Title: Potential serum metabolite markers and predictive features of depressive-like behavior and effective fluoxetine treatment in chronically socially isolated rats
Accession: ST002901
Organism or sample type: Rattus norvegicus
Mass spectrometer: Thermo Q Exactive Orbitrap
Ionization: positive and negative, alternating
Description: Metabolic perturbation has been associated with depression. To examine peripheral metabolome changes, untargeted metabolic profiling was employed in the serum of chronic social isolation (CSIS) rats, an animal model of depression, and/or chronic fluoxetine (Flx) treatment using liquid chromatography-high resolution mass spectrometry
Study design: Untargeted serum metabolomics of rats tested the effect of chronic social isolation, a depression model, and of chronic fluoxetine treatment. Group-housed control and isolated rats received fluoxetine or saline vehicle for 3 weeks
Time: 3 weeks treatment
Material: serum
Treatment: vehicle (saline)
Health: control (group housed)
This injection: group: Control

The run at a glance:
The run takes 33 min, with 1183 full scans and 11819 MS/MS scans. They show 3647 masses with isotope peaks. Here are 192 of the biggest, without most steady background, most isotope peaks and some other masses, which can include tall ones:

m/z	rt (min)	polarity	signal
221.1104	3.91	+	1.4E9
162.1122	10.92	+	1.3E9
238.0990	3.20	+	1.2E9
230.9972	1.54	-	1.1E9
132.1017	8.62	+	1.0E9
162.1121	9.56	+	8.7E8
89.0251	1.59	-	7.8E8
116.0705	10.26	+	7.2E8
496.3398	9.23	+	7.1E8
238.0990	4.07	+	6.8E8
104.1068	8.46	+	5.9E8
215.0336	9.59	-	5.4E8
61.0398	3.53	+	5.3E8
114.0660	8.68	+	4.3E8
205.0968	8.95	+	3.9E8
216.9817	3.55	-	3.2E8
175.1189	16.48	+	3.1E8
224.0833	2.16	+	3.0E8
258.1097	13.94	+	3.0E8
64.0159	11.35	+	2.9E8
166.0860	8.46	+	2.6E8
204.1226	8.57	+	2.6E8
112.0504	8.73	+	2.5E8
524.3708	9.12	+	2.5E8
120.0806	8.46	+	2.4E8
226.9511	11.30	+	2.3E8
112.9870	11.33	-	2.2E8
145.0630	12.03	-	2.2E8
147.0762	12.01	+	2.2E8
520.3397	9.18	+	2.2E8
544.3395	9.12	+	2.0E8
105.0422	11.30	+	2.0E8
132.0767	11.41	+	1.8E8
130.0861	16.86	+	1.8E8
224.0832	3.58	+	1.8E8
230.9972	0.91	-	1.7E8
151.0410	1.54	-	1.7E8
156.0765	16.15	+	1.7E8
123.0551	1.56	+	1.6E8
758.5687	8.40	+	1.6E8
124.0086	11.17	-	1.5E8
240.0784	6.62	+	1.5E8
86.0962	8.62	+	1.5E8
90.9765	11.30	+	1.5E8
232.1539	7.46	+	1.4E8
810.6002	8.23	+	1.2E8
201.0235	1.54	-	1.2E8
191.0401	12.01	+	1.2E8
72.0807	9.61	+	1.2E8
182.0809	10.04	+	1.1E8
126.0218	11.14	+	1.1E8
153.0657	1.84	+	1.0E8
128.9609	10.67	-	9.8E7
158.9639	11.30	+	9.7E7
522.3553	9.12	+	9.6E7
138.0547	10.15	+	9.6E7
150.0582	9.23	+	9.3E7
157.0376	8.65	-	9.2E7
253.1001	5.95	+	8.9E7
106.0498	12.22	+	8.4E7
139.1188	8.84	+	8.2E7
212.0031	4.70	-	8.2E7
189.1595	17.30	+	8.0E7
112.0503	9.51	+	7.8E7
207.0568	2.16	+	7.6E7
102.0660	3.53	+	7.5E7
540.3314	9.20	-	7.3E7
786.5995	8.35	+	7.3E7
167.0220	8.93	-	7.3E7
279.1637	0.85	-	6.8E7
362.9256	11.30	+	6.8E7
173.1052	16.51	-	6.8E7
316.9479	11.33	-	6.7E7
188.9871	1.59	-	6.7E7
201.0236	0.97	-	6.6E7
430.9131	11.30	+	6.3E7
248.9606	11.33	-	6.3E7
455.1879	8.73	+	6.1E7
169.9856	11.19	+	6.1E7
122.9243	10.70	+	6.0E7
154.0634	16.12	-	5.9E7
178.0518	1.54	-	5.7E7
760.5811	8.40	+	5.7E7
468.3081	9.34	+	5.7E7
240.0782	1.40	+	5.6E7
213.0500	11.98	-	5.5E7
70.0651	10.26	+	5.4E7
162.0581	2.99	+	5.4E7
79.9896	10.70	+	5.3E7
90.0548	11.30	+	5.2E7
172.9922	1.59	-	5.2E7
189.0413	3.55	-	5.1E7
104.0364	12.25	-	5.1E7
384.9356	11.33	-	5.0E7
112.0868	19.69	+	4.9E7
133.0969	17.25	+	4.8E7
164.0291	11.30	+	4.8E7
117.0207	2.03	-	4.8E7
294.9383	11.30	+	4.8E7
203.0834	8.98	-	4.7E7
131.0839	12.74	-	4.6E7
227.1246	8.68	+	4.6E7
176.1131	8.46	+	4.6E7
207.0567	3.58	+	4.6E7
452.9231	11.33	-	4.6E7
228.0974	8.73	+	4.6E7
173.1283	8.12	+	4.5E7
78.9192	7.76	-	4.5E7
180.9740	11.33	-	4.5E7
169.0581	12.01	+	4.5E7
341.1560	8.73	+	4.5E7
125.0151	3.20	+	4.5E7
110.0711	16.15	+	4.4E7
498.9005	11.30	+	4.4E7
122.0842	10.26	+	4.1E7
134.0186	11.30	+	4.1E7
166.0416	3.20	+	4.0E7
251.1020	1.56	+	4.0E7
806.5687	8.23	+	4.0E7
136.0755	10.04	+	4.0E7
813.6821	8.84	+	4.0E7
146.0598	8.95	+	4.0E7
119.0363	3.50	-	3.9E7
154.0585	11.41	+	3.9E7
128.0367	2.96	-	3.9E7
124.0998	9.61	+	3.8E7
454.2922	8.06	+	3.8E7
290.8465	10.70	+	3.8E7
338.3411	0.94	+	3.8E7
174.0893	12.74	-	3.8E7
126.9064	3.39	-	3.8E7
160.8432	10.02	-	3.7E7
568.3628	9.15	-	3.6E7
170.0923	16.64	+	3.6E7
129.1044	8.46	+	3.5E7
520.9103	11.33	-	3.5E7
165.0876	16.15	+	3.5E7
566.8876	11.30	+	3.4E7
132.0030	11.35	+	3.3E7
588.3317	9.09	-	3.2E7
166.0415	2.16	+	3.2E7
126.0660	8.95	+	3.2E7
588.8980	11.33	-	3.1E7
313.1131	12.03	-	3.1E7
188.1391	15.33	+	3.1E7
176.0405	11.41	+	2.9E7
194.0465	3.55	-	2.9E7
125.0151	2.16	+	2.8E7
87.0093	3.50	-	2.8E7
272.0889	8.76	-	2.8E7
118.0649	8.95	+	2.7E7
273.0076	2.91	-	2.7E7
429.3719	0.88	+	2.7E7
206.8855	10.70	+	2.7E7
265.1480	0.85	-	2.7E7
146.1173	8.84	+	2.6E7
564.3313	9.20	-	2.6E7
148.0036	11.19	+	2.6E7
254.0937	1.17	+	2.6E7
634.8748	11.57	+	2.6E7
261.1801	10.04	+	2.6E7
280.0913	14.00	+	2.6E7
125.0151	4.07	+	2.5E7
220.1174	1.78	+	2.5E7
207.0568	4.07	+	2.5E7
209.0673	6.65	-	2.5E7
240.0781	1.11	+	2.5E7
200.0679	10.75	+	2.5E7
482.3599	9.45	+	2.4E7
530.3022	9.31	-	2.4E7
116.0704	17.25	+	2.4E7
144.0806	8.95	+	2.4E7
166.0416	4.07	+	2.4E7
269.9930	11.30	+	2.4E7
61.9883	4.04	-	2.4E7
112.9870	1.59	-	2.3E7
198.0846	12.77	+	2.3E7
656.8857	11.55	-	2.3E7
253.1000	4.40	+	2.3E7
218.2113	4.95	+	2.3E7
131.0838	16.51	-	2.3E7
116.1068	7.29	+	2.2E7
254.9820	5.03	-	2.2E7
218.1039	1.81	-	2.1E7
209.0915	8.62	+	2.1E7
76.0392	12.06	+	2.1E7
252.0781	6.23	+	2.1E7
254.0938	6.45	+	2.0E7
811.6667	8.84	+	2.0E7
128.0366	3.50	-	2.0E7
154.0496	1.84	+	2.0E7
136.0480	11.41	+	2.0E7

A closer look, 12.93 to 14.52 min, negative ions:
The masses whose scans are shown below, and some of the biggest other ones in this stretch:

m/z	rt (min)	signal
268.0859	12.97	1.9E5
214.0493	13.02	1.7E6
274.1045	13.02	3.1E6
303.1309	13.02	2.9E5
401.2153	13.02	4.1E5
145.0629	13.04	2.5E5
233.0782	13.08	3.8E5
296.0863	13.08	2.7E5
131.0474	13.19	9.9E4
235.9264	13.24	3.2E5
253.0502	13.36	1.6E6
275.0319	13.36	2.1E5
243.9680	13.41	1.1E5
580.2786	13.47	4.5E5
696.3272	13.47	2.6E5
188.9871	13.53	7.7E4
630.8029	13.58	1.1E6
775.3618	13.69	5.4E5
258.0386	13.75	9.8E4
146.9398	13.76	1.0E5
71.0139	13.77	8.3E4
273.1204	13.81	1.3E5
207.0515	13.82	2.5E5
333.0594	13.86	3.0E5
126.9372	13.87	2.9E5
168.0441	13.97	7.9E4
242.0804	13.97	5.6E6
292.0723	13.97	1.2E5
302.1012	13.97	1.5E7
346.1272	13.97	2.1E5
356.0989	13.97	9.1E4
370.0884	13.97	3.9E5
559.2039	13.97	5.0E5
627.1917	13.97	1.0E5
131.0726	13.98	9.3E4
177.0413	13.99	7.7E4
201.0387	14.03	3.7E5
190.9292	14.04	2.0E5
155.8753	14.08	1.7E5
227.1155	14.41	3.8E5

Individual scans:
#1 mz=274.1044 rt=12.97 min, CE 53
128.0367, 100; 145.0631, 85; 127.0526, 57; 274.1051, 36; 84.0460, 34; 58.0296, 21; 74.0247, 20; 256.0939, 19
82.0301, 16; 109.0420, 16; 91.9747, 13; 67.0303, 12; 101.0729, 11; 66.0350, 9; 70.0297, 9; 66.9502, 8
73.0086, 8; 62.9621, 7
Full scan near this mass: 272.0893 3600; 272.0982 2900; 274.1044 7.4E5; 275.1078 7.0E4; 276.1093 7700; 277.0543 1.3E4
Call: Composition C10H16N3O6-; not identified further. Confidence 1.00. Class: Carboxylic acids and derivatives.

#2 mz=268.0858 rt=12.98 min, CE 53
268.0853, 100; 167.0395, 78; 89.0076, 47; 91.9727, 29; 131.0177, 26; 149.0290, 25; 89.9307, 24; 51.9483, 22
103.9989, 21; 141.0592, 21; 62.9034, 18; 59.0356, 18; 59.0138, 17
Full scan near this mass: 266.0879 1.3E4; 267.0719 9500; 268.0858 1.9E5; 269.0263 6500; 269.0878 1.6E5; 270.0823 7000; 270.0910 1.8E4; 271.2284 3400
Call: No formula scored well. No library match.

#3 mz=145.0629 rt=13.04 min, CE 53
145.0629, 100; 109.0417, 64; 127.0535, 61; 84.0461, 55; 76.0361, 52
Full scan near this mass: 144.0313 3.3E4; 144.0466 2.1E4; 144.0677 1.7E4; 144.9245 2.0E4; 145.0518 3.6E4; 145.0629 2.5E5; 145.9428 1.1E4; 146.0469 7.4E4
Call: Mass differences fit H2O to 127.0535, 2 H2O to 109.0417. Likely formula C5H10N2O3 ([M-H]-, ion C5H9N2O3-). Confidence 0.89.
Candidates for C5H10N2O3 [M-H]-, with the chance of each:
- Glutamine, NC(=O)CCC(N)C(=O)O: 0.10
- something else: 0.90

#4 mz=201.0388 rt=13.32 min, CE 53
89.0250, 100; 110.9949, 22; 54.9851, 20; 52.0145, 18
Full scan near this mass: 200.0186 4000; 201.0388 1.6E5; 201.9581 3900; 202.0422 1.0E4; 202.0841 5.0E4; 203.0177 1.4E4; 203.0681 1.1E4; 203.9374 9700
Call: Composition C7H6N4NaO2-; not identified further. Another ion of the same compound would help confirm this. Confidence 0.90.

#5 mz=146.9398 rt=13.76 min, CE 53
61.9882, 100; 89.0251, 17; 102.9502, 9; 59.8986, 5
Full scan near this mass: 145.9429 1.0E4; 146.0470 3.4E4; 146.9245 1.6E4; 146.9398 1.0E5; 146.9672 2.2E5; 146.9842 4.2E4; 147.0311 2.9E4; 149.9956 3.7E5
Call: Reads as inorganic or metal-containing ion. This scan alone may not settle the call. Confidence 0.78. The spectrum may be mixed.

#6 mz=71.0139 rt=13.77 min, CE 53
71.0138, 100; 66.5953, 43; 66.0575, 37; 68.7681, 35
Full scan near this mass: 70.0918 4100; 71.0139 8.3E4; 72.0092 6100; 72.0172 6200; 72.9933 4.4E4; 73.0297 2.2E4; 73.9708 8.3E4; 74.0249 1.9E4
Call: Tentative composition C3H3O2-. Possibly formed in the source. Much of the strong signal is not assigned to this ion.

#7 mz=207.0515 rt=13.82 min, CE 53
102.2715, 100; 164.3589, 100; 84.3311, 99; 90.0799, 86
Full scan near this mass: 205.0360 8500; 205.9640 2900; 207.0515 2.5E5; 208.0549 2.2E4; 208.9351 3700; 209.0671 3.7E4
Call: Tentative composition C7H11O7-. This scan alone may not settle the call. Much of the strong signal is not assigned to this ion.

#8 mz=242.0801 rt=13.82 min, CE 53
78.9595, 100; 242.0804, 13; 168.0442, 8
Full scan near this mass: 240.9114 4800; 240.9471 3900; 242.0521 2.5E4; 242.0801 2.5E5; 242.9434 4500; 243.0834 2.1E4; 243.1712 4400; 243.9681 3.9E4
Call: Likely formula C7H18NO6P ([M-H]-, ion C7H17NO6P-). Confidence 0.82.

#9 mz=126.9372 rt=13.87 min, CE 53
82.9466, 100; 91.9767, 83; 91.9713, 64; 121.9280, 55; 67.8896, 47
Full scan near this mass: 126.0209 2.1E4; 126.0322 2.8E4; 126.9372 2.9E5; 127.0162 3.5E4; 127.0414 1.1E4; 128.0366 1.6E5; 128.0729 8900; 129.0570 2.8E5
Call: Reads as inorganic or metal-containing ion. Confidence 0.65.

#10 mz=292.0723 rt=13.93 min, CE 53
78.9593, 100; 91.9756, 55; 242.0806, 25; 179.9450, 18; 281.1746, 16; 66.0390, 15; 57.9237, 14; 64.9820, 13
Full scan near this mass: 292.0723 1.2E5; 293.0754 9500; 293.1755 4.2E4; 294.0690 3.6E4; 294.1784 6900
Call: Tentative composition C8H20ClNO6P-.

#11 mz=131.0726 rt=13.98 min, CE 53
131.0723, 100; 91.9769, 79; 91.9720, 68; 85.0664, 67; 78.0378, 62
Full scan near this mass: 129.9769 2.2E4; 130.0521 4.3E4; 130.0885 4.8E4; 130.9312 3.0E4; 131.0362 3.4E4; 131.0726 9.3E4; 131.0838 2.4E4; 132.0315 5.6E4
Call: Mass differences fit CH2O2 to 85.0664. Tentative composition C6H11O3-. Much of the strong signal is not assigned to this ion. The spectrum may be mixed.

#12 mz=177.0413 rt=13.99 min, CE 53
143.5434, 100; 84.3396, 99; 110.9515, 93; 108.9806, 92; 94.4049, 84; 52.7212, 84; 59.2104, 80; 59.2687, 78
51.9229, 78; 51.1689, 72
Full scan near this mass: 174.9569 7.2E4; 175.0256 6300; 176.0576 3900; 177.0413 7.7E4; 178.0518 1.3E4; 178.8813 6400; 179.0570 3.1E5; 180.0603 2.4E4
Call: Tentative composition C7H5N4O2-. Much of the strong signal is not assigned to this ion.

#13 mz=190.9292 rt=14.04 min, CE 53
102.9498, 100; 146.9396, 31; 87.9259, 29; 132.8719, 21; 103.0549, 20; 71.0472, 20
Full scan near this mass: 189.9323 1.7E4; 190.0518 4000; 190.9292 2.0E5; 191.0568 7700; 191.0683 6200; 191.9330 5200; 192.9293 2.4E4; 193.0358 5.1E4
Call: Reads as inorganic or metal-containing ion. This scan alone may not settle the call. Confidence 0.78.

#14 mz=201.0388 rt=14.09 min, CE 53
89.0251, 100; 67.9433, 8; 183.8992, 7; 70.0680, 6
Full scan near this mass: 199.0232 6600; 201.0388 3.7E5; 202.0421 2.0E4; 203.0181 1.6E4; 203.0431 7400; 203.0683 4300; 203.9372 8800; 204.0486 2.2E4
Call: Tentative composition C7H6N4NaO2-. Another ion of the same compound would help confirm this. Confidence 0.82.

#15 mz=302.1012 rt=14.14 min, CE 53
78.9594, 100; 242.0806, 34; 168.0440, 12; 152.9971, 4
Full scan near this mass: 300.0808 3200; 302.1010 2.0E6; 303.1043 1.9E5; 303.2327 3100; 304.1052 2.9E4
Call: This mass peaks at the same time as that of scan 10, and the two masses fit one molecule, C8H20NO6P, as [M+Cl]- there and [M+HCOO]- here. Characteristic ions: 152.9971 glycerophosphate minus water, 78.9594 metaphosphate. Neutral formula C8H20NO6P ([M+HCOO]-); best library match Glycero-3-phosphocholine, SMILES C[N+](C)(C)CCOP(=O)([O-])OCC(O)CO.

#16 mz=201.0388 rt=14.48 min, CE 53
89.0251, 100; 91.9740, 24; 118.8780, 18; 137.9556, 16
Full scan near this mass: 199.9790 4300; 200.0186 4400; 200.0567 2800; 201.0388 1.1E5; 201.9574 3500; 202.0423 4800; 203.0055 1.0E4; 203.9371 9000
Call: Tentative composition C7H6N4NaO2-. Another ion of the same compound would help confirm this. Confidence 0.79.

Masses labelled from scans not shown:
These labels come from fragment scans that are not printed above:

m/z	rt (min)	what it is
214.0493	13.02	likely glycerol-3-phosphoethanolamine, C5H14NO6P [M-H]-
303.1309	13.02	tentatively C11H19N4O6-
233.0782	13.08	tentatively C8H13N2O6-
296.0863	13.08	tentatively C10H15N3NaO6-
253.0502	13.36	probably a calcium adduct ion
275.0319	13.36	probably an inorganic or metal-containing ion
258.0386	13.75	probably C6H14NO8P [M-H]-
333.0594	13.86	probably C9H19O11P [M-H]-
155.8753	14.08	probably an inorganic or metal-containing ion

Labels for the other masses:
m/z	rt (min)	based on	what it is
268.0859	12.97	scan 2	unlabelled
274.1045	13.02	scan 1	C10H16N3O6-
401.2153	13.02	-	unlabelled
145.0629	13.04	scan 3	probably C5H10N2O3 [M-H]-
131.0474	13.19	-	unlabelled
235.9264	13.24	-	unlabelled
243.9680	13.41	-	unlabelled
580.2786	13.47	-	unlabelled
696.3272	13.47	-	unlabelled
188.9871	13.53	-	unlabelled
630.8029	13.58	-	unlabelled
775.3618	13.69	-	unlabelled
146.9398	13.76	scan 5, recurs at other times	probably an inorganic or metal-containing ion (perhaps background, or a peak's tail)
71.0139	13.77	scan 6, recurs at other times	tentatively C3H3O2- (the spectrum may be mixed) (perhaps background, or a peak's tail)
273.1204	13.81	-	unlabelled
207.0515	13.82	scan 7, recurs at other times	tentatively C7H11O7- (the spectrum may be mixed) (perhaps background, or a peak's tail)
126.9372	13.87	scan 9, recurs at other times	probably an inorganic or metal-containing ion (perhaps background, or a peak's tail)
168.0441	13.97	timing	probably an in-source fragment of the molecule that gives 302.1012 (putatively Glycero-3-phosphocholine)
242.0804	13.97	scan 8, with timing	C7H17NO6P-, probably an in-source fragment of the molecule that gives 302.1012 (putatively Glycero-3-phosphocholine)
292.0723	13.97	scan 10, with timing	probably [M+Cl]- of the molecule that gives 302.1012 (putatively Glycero-3-phosphocholine)
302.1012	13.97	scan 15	putatively Glycero-3-phosphocholine, C8H20NO6P [M+HCOO]-
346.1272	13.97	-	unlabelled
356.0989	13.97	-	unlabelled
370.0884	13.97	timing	probably [M+HCOO+HCOONa]- of the molecule that gives 302.1012 (putatively Glycero-3-phosphocholine)
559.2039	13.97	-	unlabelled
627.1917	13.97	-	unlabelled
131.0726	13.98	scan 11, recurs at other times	tentatively C6H11O3- (the spectrum may be mixed) (perhaps background, or a peak's tail)
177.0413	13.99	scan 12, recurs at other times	tentatively C7H5N4O2- (the spectrum may be mixed) (perhaps background, or a peak's tail)
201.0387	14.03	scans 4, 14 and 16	probably C7H6N4NaO2-
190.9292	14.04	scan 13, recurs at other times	probably an inorganic or metal-containing ion (perhaps background, or a peak's tail)
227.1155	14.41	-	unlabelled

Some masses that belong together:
- At 13.97 min, 5 masses probably come from one molecule, putatively Glycero-3-phosphocholine (C8H20NO6P): 302.1012 [M+HCOO]-, 292.0723 [M+Cl]-, 370.0884 [M+HCOO+HCOONa]-, 168.0441 fragment and 242.0804 fragment.